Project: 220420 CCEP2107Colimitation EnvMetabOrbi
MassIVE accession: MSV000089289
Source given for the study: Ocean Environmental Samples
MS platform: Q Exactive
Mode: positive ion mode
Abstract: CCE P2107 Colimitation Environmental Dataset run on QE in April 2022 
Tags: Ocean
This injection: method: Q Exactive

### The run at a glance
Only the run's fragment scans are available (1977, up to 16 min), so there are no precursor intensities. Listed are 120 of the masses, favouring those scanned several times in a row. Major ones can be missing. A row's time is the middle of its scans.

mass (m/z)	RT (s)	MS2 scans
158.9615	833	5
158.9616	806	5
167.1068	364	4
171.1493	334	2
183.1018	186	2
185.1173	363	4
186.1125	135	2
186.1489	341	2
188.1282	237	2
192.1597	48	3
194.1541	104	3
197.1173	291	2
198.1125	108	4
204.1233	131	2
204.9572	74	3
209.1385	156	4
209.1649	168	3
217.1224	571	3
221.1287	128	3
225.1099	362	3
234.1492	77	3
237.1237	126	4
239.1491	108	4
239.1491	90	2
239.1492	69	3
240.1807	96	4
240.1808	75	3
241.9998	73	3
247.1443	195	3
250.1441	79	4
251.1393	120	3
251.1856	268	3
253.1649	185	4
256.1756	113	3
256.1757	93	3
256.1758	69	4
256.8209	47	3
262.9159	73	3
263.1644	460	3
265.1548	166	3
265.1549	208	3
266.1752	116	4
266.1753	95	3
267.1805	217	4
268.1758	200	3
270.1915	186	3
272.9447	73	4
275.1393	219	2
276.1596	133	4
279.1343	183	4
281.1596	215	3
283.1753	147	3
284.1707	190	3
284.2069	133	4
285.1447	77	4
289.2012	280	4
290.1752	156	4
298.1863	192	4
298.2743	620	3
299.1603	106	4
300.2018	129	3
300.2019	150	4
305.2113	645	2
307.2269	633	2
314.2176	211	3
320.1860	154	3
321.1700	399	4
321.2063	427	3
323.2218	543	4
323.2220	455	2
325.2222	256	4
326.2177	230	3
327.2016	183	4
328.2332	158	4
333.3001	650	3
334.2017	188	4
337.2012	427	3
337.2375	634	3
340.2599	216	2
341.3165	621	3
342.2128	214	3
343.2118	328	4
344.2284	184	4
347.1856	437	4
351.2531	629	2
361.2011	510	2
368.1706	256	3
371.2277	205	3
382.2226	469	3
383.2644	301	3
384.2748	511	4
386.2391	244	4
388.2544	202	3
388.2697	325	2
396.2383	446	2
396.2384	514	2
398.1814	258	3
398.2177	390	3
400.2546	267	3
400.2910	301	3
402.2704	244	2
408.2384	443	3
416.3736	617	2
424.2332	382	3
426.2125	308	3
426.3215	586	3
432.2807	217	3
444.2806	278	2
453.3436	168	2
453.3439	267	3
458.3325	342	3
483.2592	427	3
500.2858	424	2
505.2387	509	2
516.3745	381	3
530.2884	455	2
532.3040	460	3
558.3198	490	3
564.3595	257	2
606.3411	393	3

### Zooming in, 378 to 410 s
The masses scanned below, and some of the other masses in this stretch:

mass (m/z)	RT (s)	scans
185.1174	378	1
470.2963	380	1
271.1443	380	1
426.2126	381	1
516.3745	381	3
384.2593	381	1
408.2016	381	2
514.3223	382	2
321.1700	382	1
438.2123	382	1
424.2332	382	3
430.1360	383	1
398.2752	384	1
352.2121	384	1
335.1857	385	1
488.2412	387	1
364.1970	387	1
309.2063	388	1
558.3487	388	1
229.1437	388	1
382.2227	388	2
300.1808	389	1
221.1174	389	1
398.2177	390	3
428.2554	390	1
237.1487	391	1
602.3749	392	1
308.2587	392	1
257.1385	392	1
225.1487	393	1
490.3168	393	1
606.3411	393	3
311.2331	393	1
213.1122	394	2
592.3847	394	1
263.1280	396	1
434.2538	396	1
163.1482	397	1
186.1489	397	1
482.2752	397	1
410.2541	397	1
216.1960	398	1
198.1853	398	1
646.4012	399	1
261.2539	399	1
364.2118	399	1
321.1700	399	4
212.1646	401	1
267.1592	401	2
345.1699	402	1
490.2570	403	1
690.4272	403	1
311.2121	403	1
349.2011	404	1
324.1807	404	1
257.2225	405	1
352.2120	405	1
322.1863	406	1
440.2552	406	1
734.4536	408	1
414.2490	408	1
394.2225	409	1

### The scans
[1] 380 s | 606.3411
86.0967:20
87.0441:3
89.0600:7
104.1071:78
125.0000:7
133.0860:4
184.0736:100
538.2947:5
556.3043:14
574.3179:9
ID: Tentative composition C29H53NO10P+. Estimated probability 0.67.
Fragment ions:
86.0967: C5H12N+
89.0600: C4H9O2+
104.1071: C5H14NO+
125.0000: C2H6O4P+
133.0860: C6H13O3+
184.0736: C5H15NO4P+
538.2947: C28H45NO7P+
556.3043: C28H47NO8P+

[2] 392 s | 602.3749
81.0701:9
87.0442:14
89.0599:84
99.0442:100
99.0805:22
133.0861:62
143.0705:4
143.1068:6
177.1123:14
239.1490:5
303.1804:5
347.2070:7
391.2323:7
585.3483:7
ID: Likely formula C27H52O13 ([M+NH4]+, ion C27H56NO13+). Estimated probability 1.00.
Fragment ions:
81.0701: C6H9+
87.0442: C4H7O2+
89.0599: C4H9O2+
99.0442: C5H7O2+
99.0805: C6H11O+
133.0861: C6H13O3+
143.1068: C8H15O2+
177.1123: C8H17O4+
239.1490: C10H23O6+
303.1804: C15H27O6+
585.3483: C27H53O13+ (NH3 lost)

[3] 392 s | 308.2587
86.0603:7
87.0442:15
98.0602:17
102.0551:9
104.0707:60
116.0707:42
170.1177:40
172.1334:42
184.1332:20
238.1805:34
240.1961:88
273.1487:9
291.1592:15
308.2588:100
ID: Ion formula C19H34NO2+; adduct and structure open. Estimated probability 1.00.
Fragment ions:
86.0603: C4H8NO+
87.0442: C4H7O2+
98.0602: C5H8NO+
102.0551: C4H8NO2+
104.0707: C4H10NO2+
116.0707: C5H10NO2+
170.1177: C9H16NO2+
172.1334: C9H18NO2+
184.1332: C10H18NO2+
238.1805: C14H24NO2+ (C5H10 lost)
240.1961: C14H26NO2+ (C5H8 lost)
308.2588: C19H34NO2+ (precursor)

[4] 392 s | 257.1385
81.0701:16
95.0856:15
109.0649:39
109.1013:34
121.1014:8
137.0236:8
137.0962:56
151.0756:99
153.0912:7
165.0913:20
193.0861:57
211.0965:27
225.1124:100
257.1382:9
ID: Likely formula C13H20O5 ([M+H]+, ion C13H21O5+). Estimated probability 0.85.
Fragment ions:
81.0701: C6H9+
95.0856: C7H11+
109.0649: C7H9O+
109.1013: C8H13+
121.1014: C9H13+
137.0236: C7H5O3+
137.0962: C9H13O+
151.0756: C9H11O2+
153.0912: C9H13O2+
165.0913: C10H13O2+ (C3H8O3 lost)
193.0861: C11H13O3+
211.0965: C11H15O4+ (C2H6O lost)
225.1124: C12H17O4+ (CH4O lost)
257.1382: C13H21O5+ (precursor)

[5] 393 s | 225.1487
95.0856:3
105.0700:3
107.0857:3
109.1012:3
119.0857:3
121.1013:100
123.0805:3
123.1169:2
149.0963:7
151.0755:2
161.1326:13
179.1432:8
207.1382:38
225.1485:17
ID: Level 3: related to the [M+H]+ ion of 2-Methyl-3-methoxy-4-phenylbutyric acid, COC(Cc1ccccc1)C(C)C(=O)O, with +CH4 (+16.0313 Da). Formula C13H20O3, [M+H]+. The formula is firmer than the structure.
Fragment ions:
95.0856: C7H11+
105.0700: C8H9+
107.0857: C8H11+
109.1012: C8H13+
119.0857: C9H11+
121.1013: C9H13+
123.0805: C8H11O+
123.1169: C9H15+
149.0963: C10H13O+ (C3H8O2 lost)
161.1326: C12H17+ (CH2O2 + H2O lost)
179.1432: C12H19O+ (CH2O2 lost)
207.1382: C13H19O2+ (H2O lost)
225.1485: C13H21O3+ (precursor)

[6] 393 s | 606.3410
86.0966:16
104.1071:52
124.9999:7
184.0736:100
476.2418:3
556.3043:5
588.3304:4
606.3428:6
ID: Tentative composition C29H53NO10P+. Estimated probability 0.67.
Fragment ions:
86.0966: C5H12N+
104.1071: C5H14NO+
124.9999: C2H6O4P+
184.0736: C5H15NO4P+
556.3043: C28H47NO8P+
606.3428: C29H53NO10P+ (precursor)

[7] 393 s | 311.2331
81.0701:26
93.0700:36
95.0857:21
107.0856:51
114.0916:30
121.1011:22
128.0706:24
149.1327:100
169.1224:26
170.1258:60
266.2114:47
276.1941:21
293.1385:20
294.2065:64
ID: Tentative composition C17H31N2O3+. Estimated probability 0.84.
Fragment ions:
81.0701: C6H9+
93.0700: C7H9+
95.0857: C7H11+
107.0856: C8H11+
114.0916: C6H12NO+
121.1011: C9H13+
128.0706: C6H10NO2+
149.1327: C11H17+
169.1224: C10H17O2+
266.2114: C16H28NO2+ (CH3NO lost)
294.2065: C17H28NO3+ (NH3 lost)

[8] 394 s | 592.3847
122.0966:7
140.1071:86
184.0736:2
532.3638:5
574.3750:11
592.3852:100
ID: Ion formula C33H54NO8+; adduct and structure open. Estimated probability 0.91.
Fragment ions:
122.0966: C8H12N+
140.1071: C8H14NO+
532.3638: C31H50NO6+ (C2H4O2 lost)
574.3750: C33H52NO7+ (H2O lost)
592.3852: C33H54NO8+ (precursor)

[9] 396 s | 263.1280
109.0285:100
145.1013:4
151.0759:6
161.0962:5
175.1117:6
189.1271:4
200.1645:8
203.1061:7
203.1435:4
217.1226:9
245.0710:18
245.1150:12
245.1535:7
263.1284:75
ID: Ion formula C15H19O4+; adduct and structure open. Estimated probability 1.00.
Fragment ions:
109.0285: C6H5O2+
145.1013: C11H13+
151.0759: C9H11O2+
161.0962: C11H13O+
175.1117: C12H15O+ (C3H4O3 lost)
189.1271: C13H17O+ (C2H2O3 lost)
203.1061: C13H15O2+ (C2H4O2 lost)
217.1226: C14H17O2+ (CH2O2 lost)
263.1284: C15H19O4+ (precursor)

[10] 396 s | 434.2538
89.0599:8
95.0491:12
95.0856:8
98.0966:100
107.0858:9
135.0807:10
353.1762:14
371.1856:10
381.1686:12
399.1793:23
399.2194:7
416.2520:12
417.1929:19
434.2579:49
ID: By mass alone: 135.0807 C9H11O+, 107.0858 C8H11+, 98.0966 C6H12N+, 95.0856 C7H11+, 95.0491 C6H7O+, 89.0599 C4H9O2+. Ranked ion formulas (unconfirmed): C24H36NO6+ 0.40. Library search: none.

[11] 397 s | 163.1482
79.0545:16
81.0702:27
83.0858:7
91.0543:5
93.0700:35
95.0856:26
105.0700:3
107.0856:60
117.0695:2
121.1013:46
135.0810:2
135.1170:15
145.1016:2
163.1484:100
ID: Ion formula C12H19+; adduct and structure open. Estimated probability 1.00.
Fragment ions:
79.0545: C6H7+ (C6H12 lost)
81.0702: C6H9+ (C6H10 lost)
83.0858: C6H11+ (C6H8 lost)
91.0543: C7H7+ (C5H12 lost)
93.0700: C7H9+ (C5H10 lost)
95.0856: C7H11+ (C5H8 lost)
105.0700: C8H9+ (C4H10 lost)
107.0856: C8H11+ (C4H8 lost)
121.1013: C9H13+ (C3H6 lost)
135.1170: C10H15+ (C2H4 lost)
163.1484: C12H19+ (precursor)

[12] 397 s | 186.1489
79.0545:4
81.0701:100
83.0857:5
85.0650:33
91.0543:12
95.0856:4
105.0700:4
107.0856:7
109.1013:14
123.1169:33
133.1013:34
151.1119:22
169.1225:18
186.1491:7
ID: Ion formula C10H20NO2+; adduct and structure open. Estimated probability 1.00.
Fragment ions:
79.0545: C6H7+
81.0701: C6H9+
83.0857: C6H11+
85.0650: C5H9O+
91.0543: C7H7+
105.0700: C8H9+
107.0856: C8H11+
109.1013: C8H13+ (C2H7NO2 lost)
123.1169: C9H15+ (CH5NO2 lost)
133.1013: C10H13+ (2 H2O + NH3 lost)
151.1119: C10H15O+ (H2O + NH3 lost)
169.1225: C10H17O2+ (NH3 lost)
186.1491: C10H20NO2+ (precursor)

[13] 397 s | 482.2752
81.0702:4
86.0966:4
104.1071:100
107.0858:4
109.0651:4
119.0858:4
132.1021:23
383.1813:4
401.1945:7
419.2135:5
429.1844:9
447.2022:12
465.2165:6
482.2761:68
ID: Tentative composition C25H40NO8+. Estimated probability 0.84.
Fragment ions:
86.0966: C5H12N+
104.1071: C5H14NO+
107.0858: C8H11+
132.1021: C6H14NO2+
482.2761: C25H40NO8+ (precursor)

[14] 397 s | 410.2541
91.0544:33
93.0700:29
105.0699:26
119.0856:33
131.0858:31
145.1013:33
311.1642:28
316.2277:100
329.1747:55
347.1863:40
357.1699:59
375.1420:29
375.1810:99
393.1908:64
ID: Tentative composition C22H36NO6+. Estimated probability 0.81.
Fragment ions:
91.0544: C7H7+
93.0700: C7H9+
105.0699: C8H9+
119.0856: C9H11+
131.0858: C10H11+
145.1013: C11H13+
311.1642: C20H23O3+
316.2277: C20H30NO2+ (C2H6O4 lost)
329.1747: C20H25O4+
347.1863: C20H27O5+

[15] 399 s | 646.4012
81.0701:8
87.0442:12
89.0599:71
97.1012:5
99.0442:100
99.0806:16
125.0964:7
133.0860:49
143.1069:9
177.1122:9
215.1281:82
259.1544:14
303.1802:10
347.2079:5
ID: Likely formula C29H56O14 ([M+NH4]+, ion C29H60NO14+). Estimated probability 0.95.
Fragment ions:
81.0701: C6H9+
87.0442: C4H7O2+
89.0599: C4H9O2+
97.1012: C7H13+
99.0442: C5H7O2+
99.0806: C6H11O+
125.0964: C8H13O+
133.0860: C6H13O3+
143.1069: C8H15O2+
177.1122: C8H17O4+
215.1281: C11H19O4+
259.1544: C13H23O5+
303.1802: C15H27O6+
Possible structures for C29H56O14 [M+NH4]+ (probability):
0.21 C#CCOCCOCCOCCOCCOCCOCCOCCOCCOCCOCCOCCOCCOCCO
0.79 none of these

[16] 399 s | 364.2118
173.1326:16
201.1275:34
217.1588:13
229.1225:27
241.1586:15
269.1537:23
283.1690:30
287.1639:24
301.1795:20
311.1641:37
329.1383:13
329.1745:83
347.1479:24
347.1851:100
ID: Likely formula C20H26O5 ([M+NH4]+, ion C20H30NO5+). Estimated probability 0.99.
Fragment ions:
173.1326: C13H17+
201.1275: C14H17O+
217.1588: C15H21O+
229.1225: C15H17O2+
241.1586: C17H21O+
269.1537: C18H21O2+
283.1690: C19H23O2+
287.1639: C18H23O3+ (C2H7NO2 lost)
301.1795: C19H25O3+ (CH5NO2 lost)
311.1641: C20H23O3+ (2 H2O + NH3 lost)
329.1745: C20H25O4+ (H2O + NH3 lost)
347.1851: C20H27O5+ (NH3 lost)

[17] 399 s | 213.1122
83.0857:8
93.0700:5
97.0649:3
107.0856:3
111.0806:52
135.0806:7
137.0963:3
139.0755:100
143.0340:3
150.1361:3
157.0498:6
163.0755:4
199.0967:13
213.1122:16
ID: Ion formula C11H17O4+; adduct and structure open. Estimated probability 0.99.
Fragment ions:
83.0857: C6H11+
93.0700: C7H9+
111.0806: C7H11O+
135.0806: C9H11O+ (C2H6O3 lost)
139.0755: C8H11O2+ (C3H6O2 lost)
157.0498: C7H9O4+ (C4H8 lost)
199.0967: C10H15O4+ (CH2 lost)
213.1122: C11H17O4+ (precursor)

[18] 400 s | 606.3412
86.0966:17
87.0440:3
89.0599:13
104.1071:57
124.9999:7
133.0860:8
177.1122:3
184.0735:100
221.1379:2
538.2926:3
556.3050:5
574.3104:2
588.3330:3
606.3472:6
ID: Tentative composition C29H53NO10P+. Estimated probability 0.67.
Fragment ions:
86.0966: C5H12N+
89.0599: C4H9O2+
104.1071: C5H14NO+
124.9999: C2H6O4P+
133.0860: C6H13O3+
184.0735: C5H15NO4P+
556.3050: C28H47NO8P+
606.3472: C29H53NO10P+ (precursor)

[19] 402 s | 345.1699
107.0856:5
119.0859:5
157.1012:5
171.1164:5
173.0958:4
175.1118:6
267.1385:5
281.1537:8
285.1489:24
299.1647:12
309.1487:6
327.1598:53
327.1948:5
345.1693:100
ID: Ion formula C20H25O5+; adduct and structure open. Estimated probability 1.00.
Fragment ions:
107.0856: C8H11+
119.0859: C9H11+
157.1012: C12H13+
171.1164: C13H15+
173.0958: C12H13O+
175.1118: C12H15O+
267.1385: C18H19O2+ (C2H6O3 lost)
281.1537: C19H21O2+ (CH2O2 + H2O lost)
285.1489: C18H21O3+ (C2H4O2 lost)
299.1647: C19H23O3+ (CH2O2 lost)
309.1487: C20H21O3+ (2 H2O lost)
327.1598: C20H23O4+ (H2O lost)
345.1693: C20H25O5+ (precursor)

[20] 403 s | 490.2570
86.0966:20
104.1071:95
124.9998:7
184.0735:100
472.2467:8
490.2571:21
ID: Ranked ion formulas (unconfirmed): C23H41NO8P+ 0.84. Top candidate: [M+H]+ of C23H40NO8P. Assuming C23H41NO8P+: fragment formulas: 472.2467 C23H39NO7P+, 184.0735 C5H15NO4P+, 124.9998 C2H6O4P+, 104.1071 C5H14NO+, 86.0966 C5H12N+. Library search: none.

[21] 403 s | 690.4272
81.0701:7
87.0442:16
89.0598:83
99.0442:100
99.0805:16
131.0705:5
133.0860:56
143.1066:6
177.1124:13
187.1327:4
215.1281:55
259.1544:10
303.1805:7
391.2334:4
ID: Likely formula C31H60O15 ([M+NH4]+, ion C31H64NO15+). Estimated probability 0.96.
Fragment ions:
81.0701: C6H9+
87.0442: C4H7O2+
89.0598: C4H9O2+
99.0442: C5H7O2+
99.0805: C6H11O+
131.0705: C6H11O3+
133.0860: C6H13O3+
143.1066: C8H15O2+
177.1124: C8H17O4+
187.1327: C10H19O3+
215.1281: C11H19O4+
259.1544: C13H23O5+
303.1805: C15H27O6+
Possible structures for C31H60O15 [M+NH4]+ (probability):
0.19 C#CCOCCOCCOCCOCCOCCOCCOCCOCCOCCOCCOCCOCCOCCOCCO
0.06 C=CC(=O)OCCOCCOCCOCCOCCOCCOCCOCCOCCOCCOCCOCCOCCOCC
0.75 none of these

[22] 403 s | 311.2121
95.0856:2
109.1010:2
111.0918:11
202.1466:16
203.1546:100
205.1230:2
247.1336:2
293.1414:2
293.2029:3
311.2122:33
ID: Ion formula C20H27N2O+; adduct and structure open. Estimated probability 0.94.
Fragment ions:
111.0918: C6H11N2+
202.1466: C13H18N2+•
203.1546: C13H19N2+
311.2122: C20H27N2O+ (precursor)

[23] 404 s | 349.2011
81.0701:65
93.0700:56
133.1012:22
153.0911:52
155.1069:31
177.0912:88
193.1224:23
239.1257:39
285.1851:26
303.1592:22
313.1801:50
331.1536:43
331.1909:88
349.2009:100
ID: Ion formula C20H29O5+; adduct and structure open. Estimated probability 1.00.
Fragment ions:
81.0701: C6H9+
93.0700: C7H9+
133.1012: C10H13+
153.0911: C9H13O2+
155.1069: C9H15O2+
177.0912: C11H13O2+
193.1224: C12H17O2+
285.1851: C19H25O2+ (CH2O2 + H2O lost)
303.1592: C18H23O4+ (C2H6O lost)
313.1801: C20H25O3+ (2 H2O lost)
331.1909: C20H27O4+ (H2O lost)
349.2009: C20H29O5+ (precursor)

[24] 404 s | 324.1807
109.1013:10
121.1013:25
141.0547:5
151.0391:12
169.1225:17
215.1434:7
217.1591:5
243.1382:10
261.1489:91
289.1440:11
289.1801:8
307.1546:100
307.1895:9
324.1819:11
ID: Ion formula C17H26NO5+; adduct and structure open. Estimated probability 1.00.
Fragment ions:
109.1013: C8H13+
121.1013: C9H13+
141.0547: C7H9O3+
151.0391: C8H7O3+
169.1225: C10H17O2+
215.1434: C15H19O+
217.1591: C15H21O+
243.1382: C16H19O2+
261.1489: C16H21O3+ (CH5NO2 lost)
289.1440: C17H21O4+ (H2O + NH3 lost)
307.1546: C17H23O5+ (NH3 lost)
324.1819: C17H26NO5+ (precursor)

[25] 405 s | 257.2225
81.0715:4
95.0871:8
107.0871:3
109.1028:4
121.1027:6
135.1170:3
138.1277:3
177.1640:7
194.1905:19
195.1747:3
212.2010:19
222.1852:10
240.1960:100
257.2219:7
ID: Likely formula C14H28N2O2 ([M+H]+, ion C14H29N2O2+). Estimated probability 0.80. Likely class: Fatty Acyls.
Fragment ions:
177.1640: C13H21+
194.1905: C13H24N+ (CH5NO2 lost)
212.2010: C13H26NO+ (CH3NO lost)
222.1852: C14H24NO+ (H2O + NH3 lost)
240.1960: C14H26NO2+ (NH3 lost)
257.2219: C14H29N2O2+ (precursor)
Possible structures (probability):
0.44 tetradecanediamide, NC(=O)CCCCCCCCCCCCC(N)=O as [M+H]+
0.07 13-cyanotridecanoic acid, N#CCCCCCCCCCCCCC(=O)O as [M+NH4]+
0.49 none of these

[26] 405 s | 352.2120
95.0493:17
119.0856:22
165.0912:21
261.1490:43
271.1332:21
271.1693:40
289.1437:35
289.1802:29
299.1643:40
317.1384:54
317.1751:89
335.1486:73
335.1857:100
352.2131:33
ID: Likely formula C19H26O5 ([M+NH4]+, ion C19H30NO5+). Estimated probability 0.95.
Fragment ions:
95.0493: C6H7O+
119.0856: C9H11+
165.0912: C10H13O2+
261.1490: C16H21O3+ (C3H9NO2 lost)
271.1332: C17H19O3+
271.1693: C18H23O2+
289.1437: C17H21O4+
289.1802: C18H25O3+ (CH5NO2 lost)
299.1643: C19H23O3+ (2 H2O + NH3 lost)
317.1751: C19H25O4+ (H2O + NH3 lost)
335.1857: C19H27O5+ (NH3 lost)
352.2131: C19H30NO5+ (precursor)

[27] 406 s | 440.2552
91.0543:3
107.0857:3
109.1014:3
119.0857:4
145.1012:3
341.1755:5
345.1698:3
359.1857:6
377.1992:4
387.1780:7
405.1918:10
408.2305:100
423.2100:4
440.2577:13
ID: Tentative composition C25H34N3O4+. This spectrum alone may not be enough to confirm it.

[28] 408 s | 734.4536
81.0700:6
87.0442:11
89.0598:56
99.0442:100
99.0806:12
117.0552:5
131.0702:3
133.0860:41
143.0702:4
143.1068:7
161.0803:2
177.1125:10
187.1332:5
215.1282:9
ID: Likely formula C33H64O16 ([M+NH4]+, ion C33H68NO16+). Estimated probability 0.97.
Fragment ions:
81.0700: C6H9+
87.0442: C4H7O2+
89.0598: C4H9O2+
99.0442: C5H7O2+
99.0806: C6H11O+
117.0552: C5H9O3+
133.0860: C6H13O3+
143.1068: C8H15O2+
177.1125: C8H17O4+
187.1332: C10H19O3+
215.1282: C11H19O4+

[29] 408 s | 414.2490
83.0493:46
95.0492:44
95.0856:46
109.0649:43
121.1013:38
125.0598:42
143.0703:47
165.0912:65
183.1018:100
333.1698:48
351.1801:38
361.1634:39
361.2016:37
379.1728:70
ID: Likely formula C21H35NO7 ([M+H]+, ion C21H36NO7+). Estimated probability 0.85.
Fragment ions:
83.0493: C5H7O+
95.0492: C6H7O+
95.0856: C7H11+
109.0649: C7H9O+
121.1013: C9H13+
125.0598: C7H9O2+
143.0703: C7H11O3+
165.0912: C10H13O2+
183.1018: C10H15O3+
333.1698: C19H25O5+
351.1801: C19H27O6+
361.2016: C21H29O5+ (2 H2O + NH3 lost)

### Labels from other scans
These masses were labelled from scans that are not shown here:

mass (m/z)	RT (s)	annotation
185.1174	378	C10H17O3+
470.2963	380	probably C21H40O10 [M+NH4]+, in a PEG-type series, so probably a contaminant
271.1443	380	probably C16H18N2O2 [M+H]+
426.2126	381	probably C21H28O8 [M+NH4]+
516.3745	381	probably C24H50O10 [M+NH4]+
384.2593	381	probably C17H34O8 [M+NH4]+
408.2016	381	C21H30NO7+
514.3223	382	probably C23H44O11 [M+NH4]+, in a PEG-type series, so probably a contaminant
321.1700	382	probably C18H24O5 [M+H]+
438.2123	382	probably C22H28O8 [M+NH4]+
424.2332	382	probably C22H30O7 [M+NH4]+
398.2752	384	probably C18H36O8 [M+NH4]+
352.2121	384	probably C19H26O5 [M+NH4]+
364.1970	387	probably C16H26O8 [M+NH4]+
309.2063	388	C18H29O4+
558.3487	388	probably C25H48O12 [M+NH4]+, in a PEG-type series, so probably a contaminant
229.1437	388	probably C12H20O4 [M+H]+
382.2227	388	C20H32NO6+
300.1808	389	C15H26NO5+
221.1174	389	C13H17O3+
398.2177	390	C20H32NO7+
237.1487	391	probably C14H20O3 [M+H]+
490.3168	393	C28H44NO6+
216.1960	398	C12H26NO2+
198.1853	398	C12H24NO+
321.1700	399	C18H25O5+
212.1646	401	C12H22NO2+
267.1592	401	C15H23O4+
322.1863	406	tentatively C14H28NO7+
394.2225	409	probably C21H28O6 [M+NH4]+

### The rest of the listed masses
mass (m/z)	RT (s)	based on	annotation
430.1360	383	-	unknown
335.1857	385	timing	probably [M+H]+ of the molecule that gives 352.2121 (C19H26O5)
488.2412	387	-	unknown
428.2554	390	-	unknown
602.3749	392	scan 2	probably C27H52O13 [M+NH4]+, in a PEG-type series, so probably a contaminant
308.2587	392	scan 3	C19H34NO2+
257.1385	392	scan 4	probably C13H20O5 [M+H]+
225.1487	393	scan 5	probably C13H20O3 [M+H]+
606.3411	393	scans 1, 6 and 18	tentatively C29H53NO10P+
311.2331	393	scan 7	tentatively C17H31N2O3+
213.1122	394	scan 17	C11H17O4+
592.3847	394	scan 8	C33H54NO8+
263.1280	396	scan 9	C15H19O4+
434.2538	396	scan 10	unknown
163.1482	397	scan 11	C12H19+
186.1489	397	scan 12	C10H20NO2+
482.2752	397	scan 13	tentatively C25H40NO8+
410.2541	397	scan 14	tentatively C22H36NO6+
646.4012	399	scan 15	probably C29H56O14 [M+NH4]+, in a PEG-type series, so probably a contaminant
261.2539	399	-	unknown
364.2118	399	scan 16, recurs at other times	probably C20H26O5 [M+NH4]+ (perhaps background, or a peak's tail)
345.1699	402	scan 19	C20H25O5+
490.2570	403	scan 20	unknown
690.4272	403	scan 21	probably C31H60O15 [M+NH4]+, in a PEG-type series, so probably a contaminant
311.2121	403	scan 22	C20H27N2O+
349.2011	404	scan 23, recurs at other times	C20H29O5+ (perhaps background, or a peak's tail)
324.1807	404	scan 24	C17H26NO5+
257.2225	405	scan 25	probably C14H28N2O2 [M+H]+
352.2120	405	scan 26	probably C19H26O5 [M+NH4]+
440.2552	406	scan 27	tentatively C25H34N3O4+
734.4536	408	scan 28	probably C33H64O16 [M+NH4]+, in a PEG-type series, so probably a contaminant
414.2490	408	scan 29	probably C21H35NO7 [M+H]+

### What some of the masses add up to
- At 384 s, 2 masses probably come from one molecule, C19H26O5: 352.2121 [M+NH4]+ and 335.1857 [M+H]+.